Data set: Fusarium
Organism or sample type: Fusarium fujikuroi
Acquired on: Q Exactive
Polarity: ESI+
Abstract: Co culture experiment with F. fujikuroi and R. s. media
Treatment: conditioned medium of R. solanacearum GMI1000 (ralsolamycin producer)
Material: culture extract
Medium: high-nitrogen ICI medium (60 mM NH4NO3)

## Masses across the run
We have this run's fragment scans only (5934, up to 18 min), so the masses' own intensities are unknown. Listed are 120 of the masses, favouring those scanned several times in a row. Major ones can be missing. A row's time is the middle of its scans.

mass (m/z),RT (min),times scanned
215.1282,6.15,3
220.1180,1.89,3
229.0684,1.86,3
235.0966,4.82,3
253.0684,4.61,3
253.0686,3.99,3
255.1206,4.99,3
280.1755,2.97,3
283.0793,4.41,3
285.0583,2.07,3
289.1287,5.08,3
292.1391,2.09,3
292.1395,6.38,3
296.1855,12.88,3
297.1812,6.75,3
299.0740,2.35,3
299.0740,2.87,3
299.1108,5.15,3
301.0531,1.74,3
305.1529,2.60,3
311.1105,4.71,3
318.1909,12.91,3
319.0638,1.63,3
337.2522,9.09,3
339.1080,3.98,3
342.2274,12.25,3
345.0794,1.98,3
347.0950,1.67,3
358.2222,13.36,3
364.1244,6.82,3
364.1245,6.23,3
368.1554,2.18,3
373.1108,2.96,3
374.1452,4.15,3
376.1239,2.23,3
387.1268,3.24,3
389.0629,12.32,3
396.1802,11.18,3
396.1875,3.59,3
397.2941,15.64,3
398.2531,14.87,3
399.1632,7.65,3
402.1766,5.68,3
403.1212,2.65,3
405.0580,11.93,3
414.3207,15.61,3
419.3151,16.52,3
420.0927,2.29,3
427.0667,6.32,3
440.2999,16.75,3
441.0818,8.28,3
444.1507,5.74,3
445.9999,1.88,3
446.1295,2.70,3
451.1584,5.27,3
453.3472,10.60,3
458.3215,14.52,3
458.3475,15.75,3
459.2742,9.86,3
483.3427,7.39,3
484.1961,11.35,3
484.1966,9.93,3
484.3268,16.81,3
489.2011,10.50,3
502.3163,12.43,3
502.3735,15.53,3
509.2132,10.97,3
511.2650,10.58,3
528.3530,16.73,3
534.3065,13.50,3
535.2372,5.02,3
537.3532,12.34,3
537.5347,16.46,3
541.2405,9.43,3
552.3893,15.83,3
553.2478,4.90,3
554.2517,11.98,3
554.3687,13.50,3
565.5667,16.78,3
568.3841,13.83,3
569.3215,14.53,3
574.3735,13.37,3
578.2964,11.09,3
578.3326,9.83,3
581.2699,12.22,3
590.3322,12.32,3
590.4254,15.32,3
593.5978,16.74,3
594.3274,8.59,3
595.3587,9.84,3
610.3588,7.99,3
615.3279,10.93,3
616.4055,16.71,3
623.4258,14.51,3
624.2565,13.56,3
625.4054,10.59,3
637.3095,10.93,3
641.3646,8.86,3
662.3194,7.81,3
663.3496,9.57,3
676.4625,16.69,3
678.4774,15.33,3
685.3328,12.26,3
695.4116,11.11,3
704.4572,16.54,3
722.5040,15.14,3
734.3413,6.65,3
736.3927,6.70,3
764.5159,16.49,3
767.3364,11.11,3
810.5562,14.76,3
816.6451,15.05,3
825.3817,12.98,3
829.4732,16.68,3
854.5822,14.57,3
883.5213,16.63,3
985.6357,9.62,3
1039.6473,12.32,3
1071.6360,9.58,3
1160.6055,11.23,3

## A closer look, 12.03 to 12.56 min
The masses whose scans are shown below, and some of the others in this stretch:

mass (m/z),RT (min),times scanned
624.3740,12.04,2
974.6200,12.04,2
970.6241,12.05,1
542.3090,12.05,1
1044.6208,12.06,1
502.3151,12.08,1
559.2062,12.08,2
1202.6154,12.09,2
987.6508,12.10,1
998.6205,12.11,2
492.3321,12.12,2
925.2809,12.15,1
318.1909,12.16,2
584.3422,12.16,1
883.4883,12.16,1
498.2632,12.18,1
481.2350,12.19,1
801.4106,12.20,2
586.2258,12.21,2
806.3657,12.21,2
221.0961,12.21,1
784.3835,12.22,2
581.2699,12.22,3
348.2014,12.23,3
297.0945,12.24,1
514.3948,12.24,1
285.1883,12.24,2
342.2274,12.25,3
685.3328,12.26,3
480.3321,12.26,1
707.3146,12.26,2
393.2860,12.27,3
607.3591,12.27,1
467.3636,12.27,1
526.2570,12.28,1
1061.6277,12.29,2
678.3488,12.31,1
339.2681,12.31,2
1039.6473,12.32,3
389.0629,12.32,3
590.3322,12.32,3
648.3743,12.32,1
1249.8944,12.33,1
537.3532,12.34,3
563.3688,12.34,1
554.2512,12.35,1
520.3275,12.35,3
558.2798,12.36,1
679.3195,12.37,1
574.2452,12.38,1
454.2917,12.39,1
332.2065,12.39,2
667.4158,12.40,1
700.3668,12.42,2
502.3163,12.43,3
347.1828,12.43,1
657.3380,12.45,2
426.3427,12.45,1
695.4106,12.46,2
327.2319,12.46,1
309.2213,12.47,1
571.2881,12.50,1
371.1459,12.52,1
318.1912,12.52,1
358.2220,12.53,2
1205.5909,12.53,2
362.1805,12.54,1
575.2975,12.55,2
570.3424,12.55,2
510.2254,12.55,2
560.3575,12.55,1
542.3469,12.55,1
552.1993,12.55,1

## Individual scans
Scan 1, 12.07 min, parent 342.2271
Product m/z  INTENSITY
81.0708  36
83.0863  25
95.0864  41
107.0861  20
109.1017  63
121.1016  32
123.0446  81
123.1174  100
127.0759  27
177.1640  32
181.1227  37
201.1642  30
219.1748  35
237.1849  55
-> C18H32NO5+; most likely C18H28O5 as [M+NH4]+. No structure assigned. Confidence 0.93.
Fragment ions: 237.1849 C15H25O2+ | 219.1748 C15H23O+ | 201.1642 C15H21+ | 181.1227 C11H17O2+ | 177.1640 C13H21+ | 127.0759 C7H11O2+ | 123.1174 C9H15+ | 123.0446 C7H7O2+ | 121.1016 C9H13+ | 109.1017 C8H13+ | 107.0861 C8H11+ | 95.0864 C7H11+ | 83.0863 C6H11+ | 81.0708 C6H9+

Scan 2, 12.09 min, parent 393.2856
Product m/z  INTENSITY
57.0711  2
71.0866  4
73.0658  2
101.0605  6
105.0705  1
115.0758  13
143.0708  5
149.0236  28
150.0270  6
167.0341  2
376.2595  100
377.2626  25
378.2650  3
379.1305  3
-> Ion formula probably C21H37N4O3+. Confidence 0.64.
Ranked candidates for C21H33N3O3 [M+NH4]+: CC(C)(C)C(=O)Nc1cc(NC(=O)C(C)(C)C)cc(NC(=O)C(C)(C)C)c1: 0.25 | other: 0.75
Fragment ions: 376.2595 C21H34N3O3+ loss of NH3 | 149.0236 C8H5O3+ | 115.0758 C6H11O2+ | 101.0605 C5H9O2+ | 71.0866 C5H11+

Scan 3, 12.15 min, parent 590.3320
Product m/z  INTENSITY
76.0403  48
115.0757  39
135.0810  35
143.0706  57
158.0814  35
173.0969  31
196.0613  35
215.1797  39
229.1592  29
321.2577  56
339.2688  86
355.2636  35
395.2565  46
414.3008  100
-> Ion formula probably C32H48NO9+. Confidence 0.77. Likely class: Steroids and steroid derivatives.
Fragment ions: 414.3008 C26H40NO3+ | 355.2636 C24H35O2+ | 339.2688 C24H35O+ | 321.2577 C24H33+ | 229.1592 C16H21O+ | 215.1797 C16H23+ | 196.0613 C9H10NO4+ | 173.0969 C12H13O+ | 158.0814 C7H12NO3+ | 135.0810 C9H11O+ | 115.0757 C6H11O2+ | 76.0403 C2H6NO2+

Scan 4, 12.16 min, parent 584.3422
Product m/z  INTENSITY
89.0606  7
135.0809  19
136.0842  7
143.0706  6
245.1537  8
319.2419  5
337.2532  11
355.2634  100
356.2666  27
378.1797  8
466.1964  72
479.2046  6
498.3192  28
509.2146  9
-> Ion formula probably C30H50NO10+. Confidence 0.50.
Fragment ions: 498.3192 C27H46O8+• | 355.2634 C24H35O2+ | 319.2419 C24H31+ | 245.1537 C16H21O2+ | 135.0809 C9H11O+ | 89.0606 C4H9O2+

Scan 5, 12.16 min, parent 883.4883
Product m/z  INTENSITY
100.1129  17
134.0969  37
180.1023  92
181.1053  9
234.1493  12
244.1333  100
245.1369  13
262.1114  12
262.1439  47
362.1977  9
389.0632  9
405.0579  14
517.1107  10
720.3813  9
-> Small ions: 134.0969 C9H12N+, 100.1129 C6H14N+.

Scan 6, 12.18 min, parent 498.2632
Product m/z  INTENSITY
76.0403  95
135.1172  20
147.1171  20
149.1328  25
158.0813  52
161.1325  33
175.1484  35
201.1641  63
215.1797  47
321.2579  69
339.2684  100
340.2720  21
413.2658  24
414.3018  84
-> Ion formula probably C26H41ClNO6+. This scan alone may not settle the call. Confidence 0.86.
Fragment ions: 339.2684 C24H35O+ | 215.1797 C16H23+ | 201.1641 C15H21+ | 175.1484 C13H19+ | 161.1325 C12H17+ | 158.0813 C7H12NO3+ | 149.1328 C11H17+ | 147.1171 C11H15+ | 135.1172 C10H15+

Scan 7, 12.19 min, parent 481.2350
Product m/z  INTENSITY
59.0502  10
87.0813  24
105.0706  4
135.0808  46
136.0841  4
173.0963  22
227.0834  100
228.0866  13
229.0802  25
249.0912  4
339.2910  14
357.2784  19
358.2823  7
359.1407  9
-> C26H38ClO6+; most likely C26H37ClO6 as [M+H]+. No structure assigned. Confidence 0.95.
Fragment ions: 249.0912 C17H13O2+ | 227.0834 C12H16ClO2+ | 173.0963 C12H13O+ | 135.0808 C9H11O+ | 87.0813 C5H11O+ | 59.0502 C3H7O+

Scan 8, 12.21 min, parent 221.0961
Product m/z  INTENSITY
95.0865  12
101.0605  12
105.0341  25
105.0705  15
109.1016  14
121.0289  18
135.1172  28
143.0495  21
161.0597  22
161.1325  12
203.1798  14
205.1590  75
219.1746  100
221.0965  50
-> Losses from the precursor: C6H6 to 143.0495. Small ions: 109.1016 C8H13+, 105.0705 C8H9+, 101.0605 C5H9O2+, 95.0865 C7H11+.

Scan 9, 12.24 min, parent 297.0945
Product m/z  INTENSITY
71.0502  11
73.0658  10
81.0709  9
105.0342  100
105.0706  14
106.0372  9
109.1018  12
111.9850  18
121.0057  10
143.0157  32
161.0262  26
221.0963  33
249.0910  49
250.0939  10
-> Small ions: 109.1018 C8H13+, 105.0706 C8H9+. Candidate ion formulas, none certain: C18H17O2S+, score 0.13.

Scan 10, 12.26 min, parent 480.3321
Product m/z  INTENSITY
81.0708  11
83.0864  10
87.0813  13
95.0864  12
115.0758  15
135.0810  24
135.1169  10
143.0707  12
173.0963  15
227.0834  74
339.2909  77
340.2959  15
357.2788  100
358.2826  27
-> Ion formula probably C27H46NO6+. Confidence 0.59.
Fragment ions: 357.2788 C24H37O2+ | 339.2909 C21H39O3+ | 173.0963 C12H13O+ | 135.1169 C10H15+ | 135.0810 C9H11O+ | 115.0758 C6H11O2+ | 95.0864 C7H11+ | 87.0813 C5H11O+ | 83.0864 C6H11+ | 81.0708 C6H9+

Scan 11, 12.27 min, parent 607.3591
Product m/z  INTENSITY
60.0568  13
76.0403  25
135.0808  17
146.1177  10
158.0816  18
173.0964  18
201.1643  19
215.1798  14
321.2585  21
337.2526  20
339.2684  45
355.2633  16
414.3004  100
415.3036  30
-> Small ions: 158.0816 C7H12NO3+, 135.0808 C9H11O+.

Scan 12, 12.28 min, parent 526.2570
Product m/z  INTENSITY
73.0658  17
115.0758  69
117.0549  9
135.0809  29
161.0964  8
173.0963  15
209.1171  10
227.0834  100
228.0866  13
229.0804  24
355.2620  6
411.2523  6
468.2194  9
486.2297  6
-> C27H41ClNO7+; most likely C27H37ClO7 as [M+NH4]+. No structure assigned. Confidence 0.96.
Fragment ions: 227.0834 C12H16ClO2+ | 209.1171 C12H17O3+ | 173.0963 C12H13O+ | 161.0964 C11H13O+ | 135.0809 C9H11O+ | 117.0549 C5H9O3+ | 115.0758 C6H11O2+ | 73.0658 C4H9O+

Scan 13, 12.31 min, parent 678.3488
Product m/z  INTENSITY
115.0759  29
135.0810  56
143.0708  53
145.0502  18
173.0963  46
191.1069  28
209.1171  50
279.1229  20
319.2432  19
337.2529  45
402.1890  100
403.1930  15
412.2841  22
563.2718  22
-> Small ions: 145.0502 C6H9O4+, 135.0810 C9H11O+, 115.0759 C6H11O2+.

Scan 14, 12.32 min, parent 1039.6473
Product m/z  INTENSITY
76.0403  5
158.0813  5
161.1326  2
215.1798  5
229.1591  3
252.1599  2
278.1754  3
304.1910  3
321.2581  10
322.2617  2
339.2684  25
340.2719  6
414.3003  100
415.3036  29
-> C58H91N2O14+; most likely C29H45NO7 as [2M+H]+. No structure assigned. Another ion of the same compound would help confirm this. Confidence 0.82.
Fragment ions: 414.3003 C26H40NO3+ | 339.2684 C24H35O+ | 321.2581 C24H33+ | 215.1798 C16H23+ | 158.0813 C7H12NO3+ | 76.0403 C2H6NO2+

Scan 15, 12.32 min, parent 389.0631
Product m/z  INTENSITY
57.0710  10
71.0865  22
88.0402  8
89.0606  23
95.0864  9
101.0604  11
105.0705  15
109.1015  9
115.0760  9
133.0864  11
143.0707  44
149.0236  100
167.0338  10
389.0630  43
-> C17H18KO8+; most likely C17H18O8 as [M+K]+. No structure assigned. This scan alone may not settle the call. Confidence 0.76.
Fragment ions: 389.0630 C17H18KO8+ precursor | 167.0338 C8H7O4+ | 149.0236 C8H5O3+ | 133.0864 C6H13O3+ | 115.0760 C6H11O2+ | 109.1015 C8H13+ | 105.0705 C8H9+ | 101.0604 C5H9O2+ | 95.0864 C7H11+ | 89.0606 C4H9O2+ | 71.0865 C5H11+ | 57.0710 C4H9+

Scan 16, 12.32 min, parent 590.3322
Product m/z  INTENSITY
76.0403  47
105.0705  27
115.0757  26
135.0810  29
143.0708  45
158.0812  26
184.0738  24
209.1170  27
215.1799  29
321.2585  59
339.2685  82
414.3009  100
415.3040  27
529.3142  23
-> Ion formula probably C32H48NO9+. Confidence 0.77. Likely class: Steroids and steroid derivatives.
Fragment ions: 414.3009 C26H40NO3+ | 339.2685 C24H35O+ | 321.2585 C24H33+ | 215.1799 C16H23+ | 209.1170 C12H17O3+ | 158.0812 C7H12NO3+ | 135.0810 C9H11O+ | 115.0757 C6H11O2+ | 105.0705 C8H9+ | 76.0403 C2H6NO2+

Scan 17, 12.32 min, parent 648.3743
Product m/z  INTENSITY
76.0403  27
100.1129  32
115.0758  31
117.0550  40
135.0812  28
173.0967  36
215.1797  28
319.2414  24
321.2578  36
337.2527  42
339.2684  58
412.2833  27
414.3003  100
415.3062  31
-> Small ions: 135.0812 C9H11O+, 117.0550 C5H9O3+, 115.0758 C6H11O2+, 100.1129 C6H14N+.

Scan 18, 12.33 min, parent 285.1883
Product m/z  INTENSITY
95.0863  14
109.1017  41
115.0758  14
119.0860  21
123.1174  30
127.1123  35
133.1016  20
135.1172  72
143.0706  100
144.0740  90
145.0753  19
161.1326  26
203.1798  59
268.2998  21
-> Small ions: 135.1172 C10H15+, 127.1123 C8H15O+, 123.1174 C9H15+, 115.0758 C6H11O2+, 109.1017 C8H13+, 95.0863 C7H11+.

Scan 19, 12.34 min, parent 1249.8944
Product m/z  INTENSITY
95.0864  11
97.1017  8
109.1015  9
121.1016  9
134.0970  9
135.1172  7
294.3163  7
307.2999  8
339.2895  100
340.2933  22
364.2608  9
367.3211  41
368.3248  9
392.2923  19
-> Small ions: 135.1172 C10H15+, 134.0970 C9H12N+, 121.1016 C9H13+, 109.1015 C8H13+, 97.1017 C7H13+, 95.0864 C7H11+.

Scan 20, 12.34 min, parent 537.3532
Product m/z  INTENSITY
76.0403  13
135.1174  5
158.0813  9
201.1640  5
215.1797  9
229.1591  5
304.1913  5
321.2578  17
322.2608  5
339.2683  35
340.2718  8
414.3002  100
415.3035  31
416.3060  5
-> Appears at about the same time as scan 14, and the two masses fit one molecule, C29H45NO7, as [2M+H]+ there and [M+NH4]+ here. Without that clue: Likely CC(CCC(=O)NCC(=O)O)C1CCC2C3C(O)CC4CC(NC(CO)C(=O)O)CCC4(C)C3CCC12C or a close isomer (C29H48N2O7, [M+H]+). Confidence 0.72. Likely class: Steroids and steroid derivatives.
Fragment ions: 414.3002 C26H40NO3+ | 339.2683 C24H35O+ | 304.1913 C18H26NO3+ | 229.1591 C16H21O+ | 215.1797 C16H23+ | 201.1640 C15H21+ | 158.0813 C7H12NO3+ | 135.1174 C10H15+ | 76.0403 C2H6NO2+

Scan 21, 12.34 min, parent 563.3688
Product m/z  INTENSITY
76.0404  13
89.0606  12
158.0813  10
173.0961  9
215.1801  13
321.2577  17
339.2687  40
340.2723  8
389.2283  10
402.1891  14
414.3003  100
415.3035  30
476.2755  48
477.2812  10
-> Tentatively CC(CCC(=O)NCC(=O)O)C1CCC2C3C(O)CC4CC(N5CC(O)CC5C(=O)O)CCC4(C)C3CCC12C or a related isomer (C31H50N2O7, [M+H]+). Confidence 0.50.
Fragment ions: 414.3003 C26H40NO3+ | 389.2283 C18H33N2O7+ | 339.2687 C24H35O+ | 321.2577 C24H33+ | 215.1801 C16H23+ | 173.0961 C12H13O+ | 158.0813 C7H12NO3+ | 76.0404 C2H6NO2+

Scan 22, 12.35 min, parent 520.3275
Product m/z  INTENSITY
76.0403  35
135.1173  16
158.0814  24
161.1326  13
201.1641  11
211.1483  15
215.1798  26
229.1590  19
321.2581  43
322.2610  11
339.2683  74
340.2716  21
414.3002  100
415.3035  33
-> C29H46NO7+; most likely C29H45NO7 as [M+H]+. No structure assigned. Confidence 0.81.
Ranked candidates for C29H45NO7 [M+H]+: CC(=O)C(=O)OC1CCC2(C)C(CCC3C2CC(O)C2(C)C(C(C)CCC(=O)NCC(=O)O)CCC32)C1 (in silico): 0.10 | other: 0.90
Fragment ions: 414.3002 C26H40NO3+ | 339.2683 C24H35O+ | 321.2581 C24H33+ | 229.1590 C16H21O+ | 215.1798 C16H23+ | 211.1483 C16H19+ | 201.1641 C15H21+ | 161.1326 C12H17+ | 158.0814 C7H12NO3+ | 135.1173 C10H15+ | 76.0403 C2H6NO2+

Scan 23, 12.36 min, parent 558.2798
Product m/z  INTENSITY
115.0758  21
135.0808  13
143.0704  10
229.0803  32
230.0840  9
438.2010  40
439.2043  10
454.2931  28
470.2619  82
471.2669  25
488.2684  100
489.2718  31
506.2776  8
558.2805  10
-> Small ions: 135.0808 C9H11O+, 115.0758 C6H11O2+.

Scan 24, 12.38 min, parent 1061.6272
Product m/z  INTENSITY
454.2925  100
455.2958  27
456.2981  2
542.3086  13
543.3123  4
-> Comes out with scan 14, and together they fit one molecule, C29H45NO7, as [2M+H]+ there and [2M+Na]+ here. So this ion is probably C58H90N2NaO14+.
Fragment ions: 454.2925 C26H41NNaO4+

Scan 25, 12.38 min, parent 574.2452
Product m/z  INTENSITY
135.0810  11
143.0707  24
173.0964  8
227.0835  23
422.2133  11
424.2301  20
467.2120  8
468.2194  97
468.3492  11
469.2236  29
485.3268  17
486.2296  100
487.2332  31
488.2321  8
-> Small ions: 135.0810 C9H11O+.

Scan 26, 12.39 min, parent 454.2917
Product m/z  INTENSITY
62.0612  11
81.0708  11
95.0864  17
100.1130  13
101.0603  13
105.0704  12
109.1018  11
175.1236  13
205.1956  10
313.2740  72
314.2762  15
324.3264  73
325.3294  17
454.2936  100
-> LPE 16:0, C21H44NO7P, [M+H]+; lysophosphatidylethanolamine by its class-specific fragments. The spectrum gives chain length, not branching or attachment site.
Fragment ions: 454.2936 C21H45NO7P+ precursor | 313.2740 C19H37O3+ | 205.1956 C15H25+ | 109.1018 C8H13+ | 105.0704 C8H9+ | 101.0603 C5H9O2+ | 100.1130 C6H14N+ | 95.0864 C7H11+ | 81.0708 C6H9+ | 62.0612 C2H8NO+

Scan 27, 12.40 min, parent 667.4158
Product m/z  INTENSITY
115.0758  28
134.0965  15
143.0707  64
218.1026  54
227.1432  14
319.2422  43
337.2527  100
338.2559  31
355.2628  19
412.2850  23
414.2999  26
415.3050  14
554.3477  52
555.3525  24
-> C35H59N2O10+; most likely C35H55NO10 as [M+NH4]+. No structure assigned. Confidence 0.95.
Fragment ions: 554.3477 C33H48NO6+ | 415.3050 C23H43O6+ | 414.2999 C26H40NO3+ | 412.2850 C26H38NO3+ | 355.2628 C24H35O2+ | 337.2527 C24H33O+ | 319.2422 C24H31+ | 227.1432 C16H19O+ | 218.1026 C9H16NO5+ | 134.0965 C9H12N+ | 115.0758 C6H11O2+

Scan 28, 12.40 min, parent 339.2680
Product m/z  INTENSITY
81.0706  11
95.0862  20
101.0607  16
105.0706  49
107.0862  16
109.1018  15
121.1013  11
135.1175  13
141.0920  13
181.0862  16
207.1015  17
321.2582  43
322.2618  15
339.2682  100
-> Ion formula probably C24H35O+. Possibly formed in the source. Confidence 0.76.
Fragment ions: 339.2682 C24H35O+ precursor | 321.2582 C24H33+ loss of H2O | 135.1175 C10H15+ | 121.1013 C9H13+ | 109.1018 C8H13+ | 107.0862 C8H11+ | 105.0706 C8H9+ | 95.0862 C7H11+ | 81.0706 C6H9+

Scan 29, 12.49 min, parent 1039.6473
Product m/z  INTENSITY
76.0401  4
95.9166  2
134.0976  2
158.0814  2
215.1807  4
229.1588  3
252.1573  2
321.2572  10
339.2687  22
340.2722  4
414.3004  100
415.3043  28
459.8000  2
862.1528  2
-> C58H91N2O14+; most likely C29H45NO7 as [2M+H]+. No structure assigned. Another ion of the same compound would help confirm this. Confidence 0.83.
Fragment ions: 414.3004 C26H40NO3+ | 339.2687 C24H35O+

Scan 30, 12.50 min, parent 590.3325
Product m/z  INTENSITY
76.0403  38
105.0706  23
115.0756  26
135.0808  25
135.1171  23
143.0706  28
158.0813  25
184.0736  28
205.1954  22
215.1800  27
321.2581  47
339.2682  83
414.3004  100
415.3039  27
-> Ion formula probably C32H48NO9+. Confidence 0.77. Likely class: Steroids and steroid derivatives.
Fragment ions: 414.3004 C26H40NO3+ | 339.2682 C24H35O+ | 321.2581 C24H33+ | 215.1800 C16H23+ | 205.1954 C15H25+ | 158.0813 C7H12NO3+ | 135.1171 C10H15+ | 135.0808 C9H11O+ | 115.0756 C6H11O2+ | 105.0706 C8H9+ | 76.0403 C2H6NO2+

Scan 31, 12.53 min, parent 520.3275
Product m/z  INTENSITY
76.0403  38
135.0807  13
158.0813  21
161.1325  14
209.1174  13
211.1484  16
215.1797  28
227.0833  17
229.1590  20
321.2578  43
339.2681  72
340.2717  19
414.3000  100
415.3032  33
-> C29H46NO7+; most likely C29H45NO7 as [M+H]+. No structure assigned. Confidence 0.80.
Ranked candidates for C29H45NO7 [M+H]+: CC(=O)C(=O)OC1CCC2(C)C(CCC3C2CC(O)C2(C)C(C(C)CCC(=O)NCC(=O)O)CCC32)C1 (in silico): 0.10 | other: 0.90
Fragment ions: 414.3000 C26H40NO3+ | 339.2681 C24H35O+ | 321.2578 C24H33+ | 229.1590 C16H21O+ | 215.1797 C16H23+ | 211.1484 C16H19+ | 209.1174 C12H17O3+ | 161.1325 C12H17+ | 158.0813 C7H12NO3+ | 135.0807 C9H11O+ | 76.0403 C2H6NO2+

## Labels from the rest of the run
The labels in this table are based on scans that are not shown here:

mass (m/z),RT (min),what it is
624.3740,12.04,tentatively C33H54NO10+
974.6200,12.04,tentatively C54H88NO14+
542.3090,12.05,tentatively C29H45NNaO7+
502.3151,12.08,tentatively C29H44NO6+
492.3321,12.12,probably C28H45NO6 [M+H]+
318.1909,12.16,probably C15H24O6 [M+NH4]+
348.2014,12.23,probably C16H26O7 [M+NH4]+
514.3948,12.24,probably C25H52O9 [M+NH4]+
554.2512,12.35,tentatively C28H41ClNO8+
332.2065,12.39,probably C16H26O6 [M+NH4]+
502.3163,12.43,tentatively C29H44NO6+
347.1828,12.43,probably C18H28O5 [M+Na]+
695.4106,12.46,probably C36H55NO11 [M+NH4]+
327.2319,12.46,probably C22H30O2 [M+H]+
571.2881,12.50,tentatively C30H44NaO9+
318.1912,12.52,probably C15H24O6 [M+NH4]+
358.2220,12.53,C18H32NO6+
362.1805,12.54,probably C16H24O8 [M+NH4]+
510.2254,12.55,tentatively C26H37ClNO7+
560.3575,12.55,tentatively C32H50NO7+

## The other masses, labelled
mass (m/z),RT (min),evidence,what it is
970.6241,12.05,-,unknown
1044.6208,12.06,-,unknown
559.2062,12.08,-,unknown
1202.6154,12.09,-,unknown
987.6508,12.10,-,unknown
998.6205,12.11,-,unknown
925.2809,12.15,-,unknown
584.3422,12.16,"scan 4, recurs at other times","tentatively C30H50NO10+ (perhaps background, or a peak's tail)"
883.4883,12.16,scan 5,unknown
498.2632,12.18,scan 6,tentatively C26H41ClNO6+
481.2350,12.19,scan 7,probably C26H37ClO6 [M+H]+
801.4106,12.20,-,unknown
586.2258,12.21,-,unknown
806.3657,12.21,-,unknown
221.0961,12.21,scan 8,unknown
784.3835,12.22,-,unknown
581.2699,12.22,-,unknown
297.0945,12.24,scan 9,unknown
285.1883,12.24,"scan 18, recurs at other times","unknown (perhaps background, or a peak's tail)"
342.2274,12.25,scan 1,probably C18H28O5 [M+NH4]+
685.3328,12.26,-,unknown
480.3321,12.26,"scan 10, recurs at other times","tentatively C27H46NO6+ (perhaps background, or a peak's tail)"
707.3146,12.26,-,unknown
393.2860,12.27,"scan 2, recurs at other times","tentatively C21H37N4O3+ (perhaps background, or a peak's tail)"
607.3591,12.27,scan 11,unknown
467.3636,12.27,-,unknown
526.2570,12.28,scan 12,probably C27H37ClO7 [M+NH4]+
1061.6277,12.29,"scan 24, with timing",probably [2M+Na]+ of the molecule that gives 1039.6473 (C29H45NO7)
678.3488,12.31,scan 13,unknown
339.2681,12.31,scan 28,tentatively C24H35O+
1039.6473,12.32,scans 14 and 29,probably C29H45NO7 [2M+H]+
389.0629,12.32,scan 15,probably C17H18O8 [M+K]+
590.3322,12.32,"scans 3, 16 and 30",tentatively C32H48NO9+
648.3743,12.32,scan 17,unknown
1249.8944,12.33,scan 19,unknown
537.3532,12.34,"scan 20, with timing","likely CC(CCC(=O)NCC(=O)O)C1CCC2C3C(O)CC4CC(NC(CO)C(=O)O)CCC4(C)C3CCC12C or an isomer, C29H48N2O7 [M+H]+, though it may just be [M+NH4]+ of the molecule that gives 1039.6473 (C29H45NO7)"
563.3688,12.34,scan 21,"tentatively CC(CCC(=O)NCC(=O)O)C1CCC2C3C(O)CC4CC(N5CC(O)CC5C(=O)O)CCC4(C)C3CCC12C or an isomer, C31H50N2O7 [M+H]+"
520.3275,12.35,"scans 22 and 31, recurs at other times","probably C29H45NO7 [M+H]+ (perhaps background, or a peak's tail)"
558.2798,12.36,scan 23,unknown
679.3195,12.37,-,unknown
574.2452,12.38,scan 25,unknown
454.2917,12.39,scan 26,"LPE 16:0, C21H44NO7P [M+H]+"
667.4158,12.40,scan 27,probably C35H55NO10 [M+NH4]+
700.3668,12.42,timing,probably [M+Na]+ of the molecule that gives 695.4106 (C36H55NO11)
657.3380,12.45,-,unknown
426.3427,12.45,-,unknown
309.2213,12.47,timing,probably [M+H-H2O]+ of the molecule that gives 327.2319 (C22H30O2)
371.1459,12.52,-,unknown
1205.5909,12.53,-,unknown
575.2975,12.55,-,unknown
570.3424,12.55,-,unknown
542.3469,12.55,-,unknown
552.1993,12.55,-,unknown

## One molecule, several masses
- At 12.32 min, 2 masses probably come from one molecule, C29H45NO7: 1039.6473 [2M+H]+ and 1061.6277 [2M+Na]+.
- At 12.46 min, 2 masses probably come from one molecule, C36H55NO11: 695.4106 [M+NH4]+ and 700.3668 [M+Na]+.
- At 12.46 min, 2 masses probably come from one molecule, C22H30O2: 327.2319 [M+H]+ and 309.2213 [M+H-H2O]+.